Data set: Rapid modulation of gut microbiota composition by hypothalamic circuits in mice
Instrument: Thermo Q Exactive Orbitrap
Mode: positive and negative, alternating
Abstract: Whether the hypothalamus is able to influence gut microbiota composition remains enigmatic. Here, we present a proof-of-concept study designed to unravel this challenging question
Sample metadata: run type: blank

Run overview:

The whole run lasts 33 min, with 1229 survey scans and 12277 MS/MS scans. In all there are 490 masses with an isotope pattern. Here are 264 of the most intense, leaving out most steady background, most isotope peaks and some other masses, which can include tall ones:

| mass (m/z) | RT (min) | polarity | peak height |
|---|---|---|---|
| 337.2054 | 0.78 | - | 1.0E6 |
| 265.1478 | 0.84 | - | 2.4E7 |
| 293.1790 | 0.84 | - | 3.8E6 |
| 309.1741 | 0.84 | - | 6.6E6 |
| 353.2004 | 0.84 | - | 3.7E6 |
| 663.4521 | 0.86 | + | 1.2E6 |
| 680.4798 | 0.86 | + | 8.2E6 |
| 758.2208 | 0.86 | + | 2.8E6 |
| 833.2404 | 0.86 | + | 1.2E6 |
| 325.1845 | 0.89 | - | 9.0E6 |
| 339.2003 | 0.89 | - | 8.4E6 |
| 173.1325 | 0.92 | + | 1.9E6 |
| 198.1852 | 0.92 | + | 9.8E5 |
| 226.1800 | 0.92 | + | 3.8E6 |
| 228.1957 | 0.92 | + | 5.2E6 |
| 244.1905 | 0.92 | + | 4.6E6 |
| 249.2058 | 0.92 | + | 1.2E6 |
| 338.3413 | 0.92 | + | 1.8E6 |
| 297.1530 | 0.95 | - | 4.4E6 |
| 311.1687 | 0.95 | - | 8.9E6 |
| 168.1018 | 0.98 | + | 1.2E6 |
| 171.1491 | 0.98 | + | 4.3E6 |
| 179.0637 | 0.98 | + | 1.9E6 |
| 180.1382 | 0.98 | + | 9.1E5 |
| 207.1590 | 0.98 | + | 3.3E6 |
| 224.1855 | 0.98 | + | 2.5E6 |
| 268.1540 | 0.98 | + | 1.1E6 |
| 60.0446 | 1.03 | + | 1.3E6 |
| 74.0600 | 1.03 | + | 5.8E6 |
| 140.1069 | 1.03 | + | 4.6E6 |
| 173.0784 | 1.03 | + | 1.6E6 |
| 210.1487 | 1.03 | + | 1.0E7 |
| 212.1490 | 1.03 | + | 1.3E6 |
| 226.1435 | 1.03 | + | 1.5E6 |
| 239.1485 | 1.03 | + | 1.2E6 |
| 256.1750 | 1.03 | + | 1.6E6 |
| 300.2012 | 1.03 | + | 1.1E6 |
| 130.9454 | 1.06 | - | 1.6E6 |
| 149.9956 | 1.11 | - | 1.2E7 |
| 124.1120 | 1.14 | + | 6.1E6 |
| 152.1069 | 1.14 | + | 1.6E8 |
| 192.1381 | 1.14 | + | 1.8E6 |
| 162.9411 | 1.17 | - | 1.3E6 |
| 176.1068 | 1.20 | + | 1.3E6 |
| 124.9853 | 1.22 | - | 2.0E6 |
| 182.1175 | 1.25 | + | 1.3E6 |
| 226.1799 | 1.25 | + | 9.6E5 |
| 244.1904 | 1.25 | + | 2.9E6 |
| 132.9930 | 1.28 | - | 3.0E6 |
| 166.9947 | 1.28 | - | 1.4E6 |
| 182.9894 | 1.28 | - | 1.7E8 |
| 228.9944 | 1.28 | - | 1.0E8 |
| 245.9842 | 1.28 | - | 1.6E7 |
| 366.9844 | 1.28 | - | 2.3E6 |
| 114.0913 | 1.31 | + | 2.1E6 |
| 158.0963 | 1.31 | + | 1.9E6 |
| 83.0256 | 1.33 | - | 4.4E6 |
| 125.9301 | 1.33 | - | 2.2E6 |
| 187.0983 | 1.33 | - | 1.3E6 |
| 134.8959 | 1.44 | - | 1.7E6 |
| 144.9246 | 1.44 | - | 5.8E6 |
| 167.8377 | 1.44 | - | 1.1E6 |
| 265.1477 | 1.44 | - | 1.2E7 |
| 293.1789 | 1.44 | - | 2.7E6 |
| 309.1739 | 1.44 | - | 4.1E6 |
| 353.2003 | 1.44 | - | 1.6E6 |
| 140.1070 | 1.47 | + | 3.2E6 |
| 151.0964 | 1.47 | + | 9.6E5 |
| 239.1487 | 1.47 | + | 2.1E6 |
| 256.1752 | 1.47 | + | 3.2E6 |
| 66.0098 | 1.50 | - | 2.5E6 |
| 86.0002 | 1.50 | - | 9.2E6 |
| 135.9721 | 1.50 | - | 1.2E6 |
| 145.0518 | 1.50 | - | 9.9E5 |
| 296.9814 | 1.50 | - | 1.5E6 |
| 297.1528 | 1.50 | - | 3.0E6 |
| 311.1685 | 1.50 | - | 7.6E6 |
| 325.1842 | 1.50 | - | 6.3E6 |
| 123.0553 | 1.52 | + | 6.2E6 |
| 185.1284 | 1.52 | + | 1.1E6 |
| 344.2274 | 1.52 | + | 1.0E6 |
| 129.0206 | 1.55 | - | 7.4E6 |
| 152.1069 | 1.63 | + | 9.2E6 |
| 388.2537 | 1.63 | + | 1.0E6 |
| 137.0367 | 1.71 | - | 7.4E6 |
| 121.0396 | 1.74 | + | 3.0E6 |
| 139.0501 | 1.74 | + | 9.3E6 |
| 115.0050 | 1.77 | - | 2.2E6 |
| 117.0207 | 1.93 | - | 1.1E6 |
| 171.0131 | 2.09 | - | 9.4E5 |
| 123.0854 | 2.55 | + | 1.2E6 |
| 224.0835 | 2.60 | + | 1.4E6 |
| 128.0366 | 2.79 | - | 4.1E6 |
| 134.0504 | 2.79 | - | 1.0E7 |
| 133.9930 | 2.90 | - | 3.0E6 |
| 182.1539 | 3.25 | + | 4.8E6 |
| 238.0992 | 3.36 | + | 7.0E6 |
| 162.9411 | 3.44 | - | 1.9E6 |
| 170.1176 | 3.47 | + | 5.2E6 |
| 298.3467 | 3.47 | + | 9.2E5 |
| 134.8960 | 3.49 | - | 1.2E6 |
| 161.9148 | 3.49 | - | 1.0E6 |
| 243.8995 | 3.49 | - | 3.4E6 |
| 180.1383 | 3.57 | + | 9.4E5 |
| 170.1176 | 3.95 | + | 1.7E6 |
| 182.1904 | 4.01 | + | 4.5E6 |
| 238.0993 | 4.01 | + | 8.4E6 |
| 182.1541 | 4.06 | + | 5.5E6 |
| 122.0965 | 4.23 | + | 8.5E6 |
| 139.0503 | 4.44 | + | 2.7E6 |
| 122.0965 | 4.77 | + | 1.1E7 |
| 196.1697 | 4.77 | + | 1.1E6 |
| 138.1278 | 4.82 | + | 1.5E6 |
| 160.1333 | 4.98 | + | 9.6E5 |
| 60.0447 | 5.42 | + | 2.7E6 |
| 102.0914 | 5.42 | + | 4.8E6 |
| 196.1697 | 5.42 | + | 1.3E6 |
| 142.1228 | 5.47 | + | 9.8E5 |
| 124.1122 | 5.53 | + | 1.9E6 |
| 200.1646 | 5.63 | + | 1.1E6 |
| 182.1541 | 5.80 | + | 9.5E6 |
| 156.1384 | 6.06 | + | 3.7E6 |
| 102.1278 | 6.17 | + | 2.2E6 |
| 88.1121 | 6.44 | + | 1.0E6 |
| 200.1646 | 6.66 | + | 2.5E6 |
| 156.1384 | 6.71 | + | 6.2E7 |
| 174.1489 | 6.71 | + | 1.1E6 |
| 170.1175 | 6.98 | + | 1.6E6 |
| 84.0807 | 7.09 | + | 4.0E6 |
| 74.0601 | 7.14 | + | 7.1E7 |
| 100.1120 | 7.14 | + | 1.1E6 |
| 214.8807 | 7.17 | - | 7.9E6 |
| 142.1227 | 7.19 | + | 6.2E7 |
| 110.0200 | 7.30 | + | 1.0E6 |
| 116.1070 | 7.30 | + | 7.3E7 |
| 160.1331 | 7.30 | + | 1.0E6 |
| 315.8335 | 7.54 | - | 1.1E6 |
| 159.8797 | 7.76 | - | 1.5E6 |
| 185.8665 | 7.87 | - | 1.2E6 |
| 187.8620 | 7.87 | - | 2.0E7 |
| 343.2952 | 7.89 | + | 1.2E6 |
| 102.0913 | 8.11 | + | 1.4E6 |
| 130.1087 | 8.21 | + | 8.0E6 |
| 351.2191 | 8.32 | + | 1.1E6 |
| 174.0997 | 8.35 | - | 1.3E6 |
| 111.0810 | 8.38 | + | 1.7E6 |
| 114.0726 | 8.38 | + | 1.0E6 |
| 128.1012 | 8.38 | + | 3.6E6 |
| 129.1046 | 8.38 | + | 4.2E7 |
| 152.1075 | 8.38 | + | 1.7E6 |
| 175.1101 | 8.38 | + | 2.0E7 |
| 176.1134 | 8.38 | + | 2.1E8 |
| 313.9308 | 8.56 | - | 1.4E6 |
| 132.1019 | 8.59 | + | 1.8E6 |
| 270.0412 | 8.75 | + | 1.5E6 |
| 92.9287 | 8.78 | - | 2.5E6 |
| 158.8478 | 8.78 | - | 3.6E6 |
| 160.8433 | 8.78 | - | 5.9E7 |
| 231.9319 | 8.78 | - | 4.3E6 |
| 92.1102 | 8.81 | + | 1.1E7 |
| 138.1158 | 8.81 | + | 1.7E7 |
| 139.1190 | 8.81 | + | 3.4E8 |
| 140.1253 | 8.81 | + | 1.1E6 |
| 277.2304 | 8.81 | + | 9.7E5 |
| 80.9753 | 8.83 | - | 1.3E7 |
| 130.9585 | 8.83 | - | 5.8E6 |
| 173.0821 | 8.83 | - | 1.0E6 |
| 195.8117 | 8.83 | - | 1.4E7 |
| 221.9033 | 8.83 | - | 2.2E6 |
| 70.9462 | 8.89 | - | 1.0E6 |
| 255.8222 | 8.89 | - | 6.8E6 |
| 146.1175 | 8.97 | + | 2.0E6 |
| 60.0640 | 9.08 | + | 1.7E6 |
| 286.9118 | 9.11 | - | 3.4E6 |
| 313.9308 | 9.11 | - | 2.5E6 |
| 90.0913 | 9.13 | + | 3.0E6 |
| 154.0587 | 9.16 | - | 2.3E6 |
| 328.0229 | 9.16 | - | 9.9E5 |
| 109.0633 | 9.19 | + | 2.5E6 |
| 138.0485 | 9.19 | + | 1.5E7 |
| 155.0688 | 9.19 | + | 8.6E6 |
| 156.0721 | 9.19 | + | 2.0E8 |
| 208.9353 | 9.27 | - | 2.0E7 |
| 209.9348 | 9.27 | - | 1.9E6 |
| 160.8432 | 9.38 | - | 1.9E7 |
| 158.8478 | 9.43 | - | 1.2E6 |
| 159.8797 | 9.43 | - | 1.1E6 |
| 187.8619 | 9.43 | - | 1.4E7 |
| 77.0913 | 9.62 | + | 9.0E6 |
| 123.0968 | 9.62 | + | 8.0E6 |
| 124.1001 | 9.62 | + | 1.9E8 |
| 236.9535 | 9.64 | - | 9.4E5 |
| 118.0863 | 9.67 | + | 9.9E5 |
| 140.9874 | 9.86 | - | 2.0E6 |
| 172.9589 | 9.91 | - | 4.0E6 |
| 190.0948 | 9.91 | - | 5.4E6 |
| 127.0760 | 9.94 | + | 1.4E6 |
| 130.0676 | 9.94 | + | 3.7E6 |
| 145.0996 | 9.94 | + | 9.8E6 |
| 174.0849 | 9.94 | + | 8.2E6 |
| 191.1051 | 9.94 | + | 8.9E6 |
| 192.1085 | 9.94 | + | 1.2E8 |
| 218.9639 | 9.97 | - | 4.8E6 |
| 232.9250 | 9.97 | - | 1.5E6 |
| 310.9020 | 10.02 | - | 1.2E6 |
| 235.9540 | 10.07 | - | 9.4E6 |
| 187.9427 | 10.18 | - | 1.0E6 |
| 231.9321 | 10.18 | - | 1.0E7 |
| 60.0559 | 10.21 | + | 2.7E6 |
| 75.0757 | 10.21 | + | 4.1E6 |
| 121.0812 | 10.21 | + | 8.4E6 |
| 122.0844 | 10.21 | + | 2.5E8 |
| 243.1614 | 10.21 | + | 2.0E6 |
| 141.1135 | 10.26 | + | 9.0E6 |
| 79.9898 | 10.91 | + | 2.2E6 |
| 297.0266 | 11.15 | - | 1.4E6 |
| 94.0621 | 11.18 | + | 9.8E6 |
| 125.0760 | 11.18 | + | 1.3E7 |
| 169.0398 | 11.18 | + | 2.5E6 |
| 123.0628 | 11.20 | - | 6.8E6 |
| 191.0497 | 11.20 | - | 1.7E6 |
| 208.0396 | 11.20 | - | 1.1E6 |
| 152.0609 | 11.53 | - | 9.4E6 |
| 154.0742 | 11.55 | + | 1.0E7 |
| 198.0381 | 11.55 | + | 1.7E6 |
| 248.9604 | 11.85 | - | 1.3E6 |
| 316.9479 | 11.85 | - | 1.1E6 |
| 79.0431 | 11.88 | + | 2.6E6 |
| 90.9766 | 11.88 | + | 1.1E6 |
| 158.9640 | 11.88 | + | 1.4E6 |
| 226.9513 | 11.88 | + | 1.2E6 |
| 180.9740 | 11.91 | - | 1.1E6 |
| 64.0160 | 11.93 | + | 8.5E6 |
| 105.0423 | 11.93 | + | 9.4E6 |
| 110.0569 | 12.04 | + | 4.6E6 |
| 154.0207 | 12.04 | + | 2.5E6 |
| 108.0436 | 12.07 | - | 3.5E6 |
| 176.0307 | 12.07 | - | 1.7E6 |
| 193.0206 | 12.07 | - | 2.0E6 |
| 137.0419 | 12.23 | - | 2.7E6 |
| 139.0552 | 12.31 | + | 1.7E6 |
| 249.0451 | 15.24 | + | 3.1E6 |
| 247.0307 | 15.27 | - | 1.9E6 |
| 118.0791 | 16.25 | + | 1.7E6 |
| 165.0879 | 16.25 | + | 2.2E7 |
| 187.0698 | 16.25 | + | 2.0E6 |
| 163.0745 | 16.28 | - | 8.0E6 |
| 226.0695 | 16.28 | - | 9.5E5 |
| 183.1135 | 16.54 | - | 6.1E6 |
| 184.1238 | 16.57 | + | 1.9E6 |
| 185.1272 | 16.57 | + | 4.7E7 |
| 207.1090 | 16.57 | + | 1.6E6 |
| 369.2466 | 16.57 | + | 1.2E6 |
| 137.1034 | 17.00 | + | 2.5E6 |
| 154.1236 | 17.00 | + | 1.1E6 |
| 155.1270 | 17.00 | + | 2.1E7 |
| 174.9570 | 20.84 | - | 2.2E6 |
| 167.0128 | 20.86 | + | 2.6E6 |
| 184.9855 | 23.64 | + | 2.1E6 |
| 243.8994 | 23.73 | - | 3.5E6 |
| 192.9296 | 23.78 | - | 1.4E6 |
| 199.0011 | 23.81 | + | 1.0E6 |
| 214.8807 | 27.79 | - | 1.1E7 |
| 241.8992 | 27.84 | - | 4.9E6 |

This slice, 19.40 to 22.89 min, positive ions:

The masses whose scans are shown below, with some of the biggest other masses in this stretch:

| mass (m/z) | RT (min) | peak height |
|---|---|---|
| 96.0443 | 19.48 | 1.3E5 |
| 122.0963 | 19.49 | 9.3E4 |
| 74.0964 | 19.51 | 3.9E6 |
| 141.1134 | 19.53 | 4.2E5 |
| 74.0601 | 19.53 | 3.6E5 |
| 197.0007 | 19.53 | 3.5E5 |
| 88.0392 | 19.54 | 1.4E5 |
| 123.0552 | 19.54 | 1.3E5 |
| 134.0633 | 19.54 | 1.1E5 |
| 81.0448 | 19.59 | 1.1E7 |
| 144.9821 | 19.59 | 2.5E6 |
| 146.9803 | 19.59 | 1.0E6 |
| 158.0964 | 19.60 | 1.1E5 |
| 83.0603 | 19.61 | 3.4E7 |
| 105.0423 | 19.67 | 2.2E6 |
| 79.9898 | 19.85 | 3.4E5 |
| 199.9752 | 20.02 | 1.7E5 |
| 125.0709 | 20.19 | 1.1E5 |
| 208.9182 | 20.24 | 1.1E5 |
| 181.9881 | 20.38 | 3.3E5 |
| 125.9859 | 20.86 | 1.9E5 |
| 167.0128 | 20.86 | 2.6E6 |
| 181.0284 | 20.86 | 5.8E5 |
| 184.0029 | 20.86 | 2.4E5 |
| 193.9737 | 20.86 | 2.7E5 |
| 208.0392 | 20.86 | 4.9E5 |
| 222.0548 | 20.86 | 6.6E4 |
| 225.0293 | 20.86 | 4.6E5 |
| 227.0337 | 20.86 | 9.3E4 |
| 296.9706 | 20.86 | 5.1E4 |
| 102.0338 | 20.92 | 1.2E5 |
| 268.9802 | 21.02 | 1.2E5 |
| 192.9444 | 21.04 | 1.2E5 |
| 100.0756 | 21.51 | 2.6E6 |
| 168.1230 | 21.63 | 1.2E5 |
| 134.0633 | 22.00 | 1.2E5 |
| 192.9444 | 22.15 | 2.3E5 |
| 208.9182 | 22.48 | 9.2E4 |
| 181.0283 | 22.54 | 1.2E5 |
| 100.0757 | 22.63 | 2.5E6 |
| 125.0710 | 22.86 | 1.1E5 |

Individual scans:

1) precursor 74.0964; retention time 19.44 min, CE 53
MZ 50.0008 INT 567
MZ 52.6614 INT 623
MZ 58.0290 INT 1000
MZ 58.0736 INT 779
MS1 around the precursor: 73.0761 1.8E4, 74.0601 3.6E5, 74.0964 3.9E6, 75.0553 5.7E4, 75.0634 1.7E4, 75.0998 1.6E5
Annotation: Best ion formula, uncertain: C4H12N+. This scan alone may not settle the call. Much of the strong signal is not assigned to this ion.

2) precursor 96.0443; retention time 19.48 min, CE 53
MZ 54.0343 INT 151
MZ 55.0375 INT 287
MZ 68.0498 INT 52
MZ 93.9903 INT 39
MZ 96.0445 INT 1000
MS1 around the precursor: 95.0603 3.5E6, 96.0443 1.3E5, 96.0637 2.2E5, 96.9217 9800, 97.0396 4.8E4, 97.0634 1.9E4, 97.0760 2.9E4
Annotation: The ion is C5H6NO+. Possibly formed in the source. The spectrum may be mixed.

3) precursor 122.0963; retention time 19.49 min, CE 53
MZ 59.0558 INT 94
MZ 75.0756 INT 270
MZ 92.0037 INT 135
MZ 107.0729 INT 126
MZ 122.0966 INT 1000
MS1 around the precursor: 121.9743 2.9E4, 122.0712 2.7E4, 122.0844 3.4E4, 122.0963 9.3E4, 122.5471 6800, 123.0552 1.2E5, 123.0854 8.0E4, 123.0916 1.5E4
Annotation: The ion is C8H12N+. This scan alone may not settle the call. The spectrum may be mixed.

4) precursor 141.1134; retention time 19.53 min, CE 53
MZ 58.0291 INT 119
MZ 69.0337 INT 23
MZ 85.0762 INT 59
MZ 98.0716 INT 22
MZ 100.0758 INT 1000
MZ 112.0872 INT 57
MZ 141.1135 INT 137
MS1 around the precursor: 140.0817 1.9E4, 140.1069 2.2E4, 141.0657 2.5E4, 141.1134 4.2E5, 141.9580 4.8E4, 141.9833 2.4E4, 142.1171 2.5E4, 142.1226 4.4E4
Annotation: The ion is C6H13N4+.

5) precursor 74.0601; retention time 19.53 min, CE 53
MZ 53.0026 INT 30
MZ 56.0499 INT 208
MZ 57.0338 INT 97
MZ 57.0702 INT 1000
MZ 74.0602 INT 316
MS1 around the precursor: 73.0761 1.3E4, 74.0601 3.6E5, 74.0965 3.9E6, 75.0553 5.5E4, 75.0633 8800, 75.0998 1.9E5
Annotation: C3H8NO+; most likely C3H7NO as [M+H]+. No structure assigned. The spectrum may be mixed.

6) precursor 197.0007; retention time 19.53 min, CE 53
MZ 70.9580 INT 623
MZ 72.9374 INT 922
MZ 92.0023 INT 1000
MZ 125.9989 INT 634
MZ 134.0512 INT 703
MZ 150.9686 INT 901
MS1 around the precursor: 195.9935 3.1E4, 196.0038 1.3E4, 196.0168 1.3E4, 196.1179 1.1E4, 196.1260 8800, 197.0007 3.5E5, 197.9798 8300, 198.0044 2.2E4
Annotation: Likely inorganic or metal-containing ion. This scan alone may not settle the call.

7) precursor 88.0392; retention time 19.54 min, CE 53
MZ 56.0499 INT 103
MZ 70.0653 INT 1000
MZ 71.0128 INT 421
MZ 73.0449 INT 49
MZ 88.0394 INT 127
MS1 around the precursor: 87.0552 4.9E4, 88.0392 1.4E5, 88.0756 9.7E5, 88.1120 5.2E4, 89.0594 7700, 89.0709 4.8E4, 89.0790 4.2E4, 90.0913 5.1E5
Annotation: The ion is C3H6NO2+. The spectrum may be mixed.

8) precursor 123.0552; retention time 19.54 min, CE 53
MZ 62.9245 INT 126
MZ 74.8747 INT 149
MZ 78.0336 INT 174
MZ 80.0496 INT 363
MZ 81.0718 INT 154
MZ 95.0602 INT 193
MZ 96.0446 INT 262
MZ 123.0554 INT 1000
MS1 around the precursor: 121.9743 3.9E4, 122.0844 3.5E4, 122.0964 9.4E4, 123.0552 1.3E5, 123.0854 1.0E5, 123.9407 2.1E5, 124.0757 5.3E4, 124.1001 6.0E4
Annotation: Tentatively Isonicotinamide, NC(=O)c1ccncc1 (C6H6N2O, [M+H]+).
Peak formulas, by exact mass:
  m/z 78.0336 C5H4N+ (loss of CH3NO)
  m/z 80.0496 C5H6N+ (loss of HNCO)
  m/z 95.0602 C5H7N2+ (loss of CO)
  m/z 96.0446 C5H6NO+ (loss of HCN)
  m/z 123.0554 precursor
Chance of each structure for C6H6N2O [M+H]+:
  Isonicotinamide, NC(=O)c1ccncc1: 51%
  Nicotinamide, NC(=O)c1cccnc1: 28%
  other: 21%

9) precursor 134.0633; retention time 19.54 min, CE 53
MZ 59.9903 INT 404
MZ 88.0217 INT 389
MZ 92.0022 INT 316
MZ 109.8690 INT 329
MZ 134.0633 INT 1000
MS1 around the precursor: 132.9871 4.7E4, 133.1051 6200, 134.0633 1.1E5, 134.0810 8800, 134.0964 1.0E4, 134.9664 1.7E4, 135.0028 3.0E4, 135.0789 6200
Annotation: C5H12NOS+; most likely C5H11NOS as [M+H]+. No structure assigned.
Peak formulas, by exact mass:
  m/z 59.9903 CH2NS+ (loss of C4H10O)
  m/z 88.0217 C3H6NS+ (loss of C2H6O)
  m/z 134.0633 precursor
Chance of each structure for C5H11NOS [M+H]+:
  O-ethyl N-ethylcarbamothioate, CCNC(=S)OCC: 9%
  N-methoxy-N-propan-2-ylmethanethioamide, CON(C=S)C(C)C: 3%
  other: 88%

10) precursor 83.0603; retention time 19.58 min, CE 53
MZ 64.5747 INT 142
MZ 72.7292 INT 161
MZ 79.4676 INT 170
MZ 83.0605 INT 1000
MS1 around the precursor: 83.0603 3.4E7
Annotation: The ion is C4H7N2+. This scan alone may not settle the call.

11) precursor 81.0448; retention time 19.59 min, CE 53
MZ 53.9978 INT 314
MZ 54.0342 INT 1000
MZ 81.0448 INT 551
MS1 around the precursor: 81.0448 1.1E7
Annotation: C4H5N2+; most likely C4H4N2 as [M+H]+. No structure assigned.
Peak formulas, by exact mass:
  m/z 54.0342 C3H4N+ (loss of HCN)
  m/z 81.0448 precursor
Chance of each structure for C4H4N2 [M+H]+:
  Pyrimidine, c1cncnc1: 29%
  Pyridazine, c1ccnnc1: 7%
  Pyrazine, c1cnccn1: 7%
  other: 57%

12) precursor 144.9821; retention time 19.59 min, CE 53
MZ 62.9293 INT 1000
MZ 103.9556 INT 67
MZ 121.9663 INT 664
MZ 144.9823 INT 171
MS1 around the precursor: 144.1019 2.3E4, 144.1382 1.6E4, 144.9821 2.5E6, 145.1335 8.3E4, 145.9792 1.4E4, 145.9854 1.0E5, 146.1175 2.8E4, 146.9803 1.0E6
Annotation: Likely inorganic or metal-containing ion.

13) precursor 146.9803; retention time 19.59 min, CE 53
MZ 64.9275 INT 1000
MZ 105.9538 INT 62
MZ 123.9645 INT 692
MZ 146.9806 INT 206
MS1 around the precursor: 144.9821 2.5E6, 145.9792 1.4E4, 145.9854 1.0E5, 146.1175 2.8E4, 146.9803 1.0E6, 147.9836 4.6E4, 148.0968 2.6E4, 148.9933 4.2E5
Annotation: Likely inorganic or metal-containing ion.

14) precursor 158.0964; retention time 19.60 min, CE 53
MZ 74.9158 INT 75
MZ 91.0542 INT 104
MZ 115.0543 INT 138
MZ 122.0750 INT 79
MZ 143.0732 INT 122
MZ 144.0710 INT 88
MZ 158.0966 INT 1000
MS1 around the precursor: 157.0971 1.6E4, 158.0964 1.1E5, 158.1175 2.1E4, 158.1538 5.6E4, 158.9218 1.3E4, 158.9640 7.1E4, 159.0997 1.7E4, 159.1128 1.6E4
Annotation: C11H12N+; most likely C11H11N as [M+H]+. No structure assigned.
Peak formulas, by exact mass:
  m/z 91.0542 C7H7+ (loss of C4H5N)
  m/z 115.0543 C9H7+ (loss of C2H5N)
  m/z 143.0732 C10H9N+•
  m/z 158.0966 precursor
Chance of each structure for C11H11N [M+H]+:
  2,6-Dimethylquinoline, Cc1ccc2nc(C)ccc2c1: 26%
  3,6-dimethylinden-1-imine, CC1=CC(=N)c2cc(C)ccc21: 5%
  2,7-dimethylquinoline, Cc1ccc2ccc(C)nc2c1: 4%
  other: 65%

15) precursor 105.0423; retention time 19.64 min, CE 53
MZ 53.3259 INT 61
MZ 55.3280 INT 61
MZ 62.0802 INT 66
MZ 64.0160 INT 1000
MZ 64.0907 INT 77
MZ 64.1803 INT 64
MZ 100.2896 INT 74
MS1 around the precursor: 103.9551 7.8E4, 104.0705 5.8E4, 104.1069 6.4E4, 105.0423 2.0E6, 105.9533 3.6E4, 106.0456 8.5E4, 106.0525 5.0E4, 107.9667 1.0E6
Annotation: Best ion formula, uncertain: C4H6N2Na+. This scan alone may not settle the call.
Peak formulas, by exact mass:
  m/z 64.0160 C2H3NNa+ (loss of C2H3N)

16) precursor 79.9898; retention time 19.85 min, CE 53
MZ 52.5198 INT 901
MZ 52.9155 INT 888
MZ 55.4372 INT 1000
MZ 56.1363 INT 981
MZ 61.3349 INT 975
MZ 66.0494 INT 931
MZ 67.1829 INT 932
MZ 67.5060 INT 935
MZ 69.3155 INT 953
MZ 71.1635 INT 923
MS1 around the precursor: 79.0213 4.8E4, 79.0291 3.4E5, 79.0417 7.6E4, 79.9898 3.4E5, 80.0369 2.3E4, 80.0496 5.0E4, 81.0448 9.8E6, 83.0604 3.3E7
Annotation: Likely inorganic or metal-containing ion.

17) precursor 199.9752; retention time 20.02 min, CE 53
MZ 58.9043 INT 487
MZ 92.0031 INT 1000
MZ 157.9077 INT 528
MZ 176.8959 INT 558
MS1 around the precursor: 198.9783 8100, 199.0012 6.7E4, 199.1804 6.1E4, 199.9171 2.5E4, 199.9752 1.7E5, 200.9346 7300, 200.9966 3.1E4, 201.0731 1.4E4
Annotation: Likely inorganic or metal-containing ion.

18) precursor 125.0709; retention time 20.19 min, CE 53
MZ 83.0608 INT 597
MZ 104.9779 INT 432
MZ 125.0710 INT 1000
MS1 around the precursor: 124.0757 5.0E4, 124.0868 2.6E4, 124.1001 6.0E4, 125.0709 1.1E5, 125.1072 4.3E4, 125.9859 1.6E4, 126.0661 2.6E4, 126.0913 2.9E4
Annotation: The ion is C6H9N2O+. This scan alone may not settle the call.
Peak formulas, by exact mass:
  m/z 83.0608 C4H7N2+ (loss of C2H2O)
  m/z 125.0710 precursor

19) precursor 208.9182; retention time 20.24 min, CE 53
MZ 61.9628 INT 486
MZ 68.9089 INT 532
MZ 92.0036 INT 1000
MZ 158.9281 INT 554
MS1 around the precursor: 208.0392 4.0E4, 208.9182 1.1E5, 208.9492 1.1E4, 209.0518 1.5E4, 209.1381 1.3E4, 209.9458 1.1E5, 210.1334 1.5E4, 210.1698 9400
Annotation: Likely inorganic or metal-containing ion.

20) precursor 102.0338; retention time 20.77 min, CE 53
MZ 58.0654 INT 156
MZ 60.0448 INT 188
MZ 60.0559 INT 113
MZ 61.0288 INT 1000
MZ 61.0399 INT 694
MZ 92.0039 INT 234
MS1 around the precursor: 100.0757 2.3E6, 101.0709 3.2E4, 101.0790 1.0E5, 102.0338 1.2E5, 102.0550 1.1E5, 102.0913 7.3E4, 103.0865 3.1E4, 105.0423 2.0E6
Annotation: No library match. No formula scored well. The spectrum may be mixed.

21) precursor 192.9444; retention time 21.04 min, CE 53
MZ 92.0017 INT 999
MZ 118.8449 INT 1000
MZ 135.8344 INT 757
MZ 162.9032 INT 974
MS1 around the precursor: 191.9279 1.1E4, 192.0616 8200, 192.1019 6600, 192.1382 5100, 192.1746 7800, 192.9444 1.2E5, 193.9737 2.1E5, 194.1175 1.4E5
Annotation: Likely inorganic or metal-containing ion.

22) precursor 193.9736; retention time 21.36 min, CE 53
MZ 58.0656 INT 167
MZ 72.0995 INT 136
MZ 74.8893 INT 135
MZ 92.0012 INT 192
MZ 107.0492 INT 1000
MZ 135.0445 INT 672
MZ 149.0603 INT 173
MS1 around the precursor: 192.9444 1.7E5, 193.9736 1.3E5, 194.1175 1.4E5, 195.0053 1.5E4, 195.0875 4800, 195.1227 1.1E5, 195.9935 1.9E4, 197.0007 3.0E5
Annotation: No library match. No formula scored well. The spectrum may be mixed.

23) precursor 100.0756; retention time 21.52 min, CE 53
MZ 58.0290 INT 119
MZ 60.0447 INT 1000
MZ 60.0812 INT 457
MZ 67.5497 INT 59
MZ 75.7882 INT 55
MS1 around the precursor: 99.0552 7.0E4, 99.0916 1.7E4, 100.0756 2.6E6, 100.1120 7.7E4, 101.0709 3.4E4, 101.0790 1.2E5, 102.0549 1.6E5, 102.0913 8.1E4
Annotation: The ion is C5H10NO+.
Peak formulas, by exact mass:
  m/z 58.0290 C2H4NO+ (loss of C3H6)
  m/z 60.0447 C2H6NO+ (loss of C3H4)

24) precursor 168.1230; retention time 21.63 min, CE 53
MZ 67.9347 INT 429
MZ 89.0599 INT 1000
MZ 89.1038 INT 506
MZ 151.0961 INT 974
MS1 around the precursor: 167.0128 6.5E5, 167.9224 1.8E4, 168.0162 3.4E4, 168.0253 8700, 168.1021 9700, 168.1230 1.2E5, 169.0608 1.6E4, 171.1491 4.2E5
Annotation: The ion is C6H18NO4+.
Peak formulas, by exact mass:
  m/z 89.0599 C4H9O2+
  m/z 151.0961 C6H15O4+ (loss of NH3)

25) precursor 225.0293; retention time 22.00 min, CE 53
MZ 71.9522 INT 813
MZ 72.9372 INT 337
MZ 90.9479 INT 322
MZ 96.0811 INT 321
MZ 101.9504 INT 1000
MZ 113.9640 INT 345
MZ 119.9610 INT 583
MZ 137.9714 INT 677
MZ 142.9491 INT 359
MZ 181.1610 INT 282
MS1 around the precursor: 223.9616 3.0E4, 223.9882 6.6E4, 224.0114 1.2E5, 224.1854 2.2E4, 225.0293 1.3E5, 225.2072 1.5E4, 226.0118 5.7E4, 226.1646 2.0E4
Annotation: Likely inorganic or metal-containing ion.

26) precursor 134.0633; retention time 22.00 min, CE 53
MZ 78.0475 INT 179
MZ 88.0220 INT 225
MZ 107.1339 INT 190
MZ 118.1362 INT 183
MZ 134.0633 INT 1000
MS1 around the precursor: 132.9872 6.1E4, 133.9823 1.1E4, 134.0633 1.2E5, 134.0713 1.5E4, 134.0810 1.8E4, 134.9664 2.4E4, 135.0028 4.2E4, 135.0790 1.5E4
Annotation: Best ion formula, uncertain: C5H12NOS+.

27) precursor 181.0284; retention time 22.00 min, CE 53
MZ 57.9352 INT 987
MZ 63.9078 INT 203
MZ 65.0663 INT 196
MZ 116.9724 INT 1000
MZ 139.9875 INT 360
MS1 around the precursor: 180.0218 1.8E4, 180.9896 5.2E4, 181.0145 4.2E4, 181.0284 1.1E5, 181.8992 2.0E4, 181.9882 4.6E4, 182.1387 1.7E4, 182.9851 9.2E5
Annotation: Likely inorganic or metal-containing ion. The spectrum may be mixed.

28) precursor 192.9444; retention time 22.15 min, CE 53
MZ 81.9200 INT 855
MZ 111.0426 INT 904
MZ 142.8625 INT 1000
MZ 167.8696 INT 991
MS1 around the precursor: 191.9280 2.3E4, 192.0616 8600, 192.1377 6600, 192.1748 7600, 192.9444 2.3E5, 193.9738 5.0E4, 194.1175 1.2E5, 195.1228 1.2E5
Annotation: Likely inorganic or metal-containing ion.

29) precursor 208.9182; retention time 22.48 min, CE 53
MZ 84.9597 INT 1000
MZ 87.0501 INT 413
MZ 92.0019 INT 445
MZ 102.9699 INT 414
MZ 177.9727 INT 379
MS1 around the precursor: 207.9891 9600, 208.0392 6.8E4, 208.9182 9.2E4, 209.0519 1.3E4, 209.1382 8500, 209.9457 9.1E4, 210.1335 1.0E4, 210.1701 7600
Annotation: Likely inorganic or metal-containing ion.

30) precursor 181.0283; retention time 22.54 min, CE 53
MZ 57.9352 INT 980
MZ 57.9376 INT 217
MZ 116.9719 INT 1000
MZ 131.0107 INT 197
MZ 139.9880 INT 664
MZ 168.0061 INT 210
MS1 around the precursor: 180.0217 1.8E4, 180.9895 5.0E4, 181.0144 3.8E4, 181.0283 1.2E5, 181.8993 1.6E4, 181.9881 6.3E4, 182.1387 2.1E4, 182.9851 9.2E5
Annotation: Likely inorganic or metal-containing ion.

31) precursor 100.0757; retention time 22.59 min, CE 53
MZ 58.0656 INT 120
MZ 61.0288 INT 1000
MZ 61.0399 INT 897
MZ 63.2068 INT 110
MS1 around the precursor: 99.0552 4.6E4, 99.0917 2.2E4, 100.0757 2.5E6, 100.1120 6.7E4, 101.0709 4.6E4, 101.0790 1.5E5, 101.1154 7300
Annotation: Best ion formula, uncertain: C5H10NO+. This scan alone may not settle the call. Much of the strong signal is not assigned to this ion.

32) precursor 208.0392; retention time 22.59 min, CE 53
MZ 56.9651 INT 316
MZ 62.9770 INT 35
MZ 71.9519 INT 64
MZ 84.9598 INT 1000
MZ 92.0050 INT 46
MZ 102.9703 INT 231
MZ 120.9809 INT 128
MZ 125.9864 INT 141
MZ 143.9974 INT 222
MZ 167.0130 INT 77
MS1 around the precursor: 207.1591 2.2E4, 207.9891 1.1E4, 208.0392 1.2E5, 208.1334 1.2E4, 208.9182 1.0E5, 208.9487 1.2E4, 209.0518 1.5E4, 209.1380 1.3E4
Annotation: Likely inorganic or metal-containing ion.

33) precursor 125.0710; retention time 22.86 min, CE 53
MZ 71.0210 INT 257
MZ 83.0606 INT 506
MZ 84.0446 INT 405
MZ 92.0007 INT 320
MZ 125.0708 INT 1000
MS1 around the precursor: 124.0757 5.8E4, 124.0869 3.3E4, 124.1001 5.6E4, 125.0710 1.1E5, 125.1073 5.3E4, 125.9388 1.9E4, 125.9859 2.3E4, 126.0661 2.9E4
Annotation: The ion is C6H9N2O+.
Peak formulas, by exact mass:
  m/z 83.0606 C4H7N2+ (loss of C2H2O)
  m/z 84.0446 C4H6NO+ (loss of C2H3N)
  m/z 125.0708 precursor

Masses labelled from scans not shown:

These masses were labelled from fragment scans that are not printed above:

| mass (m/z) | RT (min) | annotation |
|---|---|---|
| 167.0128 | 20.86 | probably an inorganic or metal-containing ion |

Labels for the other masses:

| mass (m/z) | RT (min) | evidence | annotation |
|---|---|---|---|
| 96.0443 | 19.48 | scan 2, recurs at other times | probably C5H6NO+ (the spectrum may be mixed) (perhaps background, or a peak's tail) |
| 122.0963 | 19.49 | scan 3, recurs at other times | probably C8H12N+ (the spectrum may be mixed) (perhaps background, or a peak's tail) |
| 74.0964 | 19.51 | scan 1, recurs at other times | tentatively C4H12N+ (the spectrum may be mixed) (perhaps background, or a peak's tail) |
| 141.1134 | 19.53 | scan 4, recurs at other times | probably C6H13N4+ (perhaps background, or a peak's tail) |
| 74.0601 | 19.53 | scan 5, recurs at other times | probably C3H7NO [M+H]+ (the spectrum may be mixed) (perhaps background, or a peak's tail) |
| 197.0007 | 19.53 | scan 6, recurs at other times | probably an inorganic or metal-containing ion (perhaps background, or a peak's tail) |
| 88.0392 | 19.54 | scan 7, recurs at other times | probably C3H6NO2+ (the spectrum may be mixed) (perhaps background, or a peak's tail) |
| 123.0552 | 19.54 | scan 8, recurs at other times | tentatively Isonicotinamide, C6H6N2O [M+H]+ (perhaps background, or a peak's tail) |
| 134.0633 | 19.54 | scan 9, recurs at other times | probably C5H11NOS [M+H]+ (perhaps background, or a peak's tail) |
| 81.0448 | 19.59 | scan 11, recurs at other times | probably C4H4N2 [M+H]+ (perhaps background, or a peak's tail) |
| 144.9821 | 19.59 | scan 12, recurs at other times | probably an inorganic or metal-containing ion (perhaps background, or a peak's tail) |
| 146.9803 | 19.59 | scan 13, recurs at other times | probably an inorganic or metal-containing ion (perhaps background, or a peak's tail) |
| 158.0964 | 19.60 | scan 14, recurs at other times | probably C11H11N [M+H]+ (perhaps background, or a peak's tail) |
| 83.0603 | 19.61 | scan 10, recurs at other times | probably C4H7N2+ (perhaps background, or a peak's tail) |
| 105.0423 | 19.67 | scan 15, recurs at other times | tentatively C4H6N2Na+ (perhaps background, or a peak's tail) |
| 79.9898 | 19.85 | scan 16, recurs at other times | probably an inorganic or metal-containing ion (perhaps background, or a peak's tail) |
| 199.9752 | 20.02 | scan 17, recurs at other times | probably an inorganic or metal-containing ion (perhaps background, or a peak's tail) |
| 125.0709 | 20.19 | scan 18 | probably C6H9N2O+ |
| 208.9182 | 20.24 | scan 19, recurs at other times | probably an inorganic or metal-containing ion (perhaps background, or a peak's tail) |
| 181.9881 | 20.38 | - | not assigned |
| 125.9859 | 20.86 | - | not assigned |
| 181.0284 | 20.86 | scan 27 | probably an inorganic or metal-containing ion |
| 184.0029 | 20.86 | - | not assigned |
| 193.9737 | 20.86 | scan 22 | not assigned |
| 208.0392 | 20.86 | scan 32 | probably an inorganic or metal-containing ion |
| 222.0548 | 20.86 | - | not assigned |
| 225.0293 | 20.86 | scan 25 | probably an inorganic or metal-containing ion |
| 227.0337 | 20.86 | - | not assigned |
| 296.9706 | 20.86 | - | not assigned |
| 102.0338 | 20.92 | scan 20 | not assigned |
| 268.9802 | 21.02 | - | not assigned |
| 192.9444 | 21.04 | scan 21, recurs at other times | probably an inorganic or metal-containing ion (perhaps background, or a peak's tail) |
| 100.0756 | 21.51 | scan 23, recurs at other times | C5H10NO+ (perhaps background, or a peak's tail) |
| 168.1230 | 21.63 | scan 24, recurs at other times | C6H18NO4+ (perhaps background, or a peak's tail) |
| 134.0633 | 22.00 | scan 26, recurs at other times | tentatively C5H12NOS+ (perhaps background, or a peak's tail) |
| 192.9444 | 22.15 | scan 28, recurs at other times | probably an inorganic or metal-containing ion (perhaps background, or a peak's tail) |
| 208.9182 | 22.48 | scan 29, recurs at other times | probably an inorganic or metal-containing ion (perhaps background, or a peak's tail) |
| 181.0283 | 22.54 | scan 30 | probably an inorganic or metal-containing ion |
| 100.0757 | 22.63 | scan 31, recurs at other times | tentatively C5H10NO+ (the spectrum may be mixed) (perhaps background, or a peak's tail) |
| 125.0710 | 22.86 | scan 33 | C6H9N2O+ |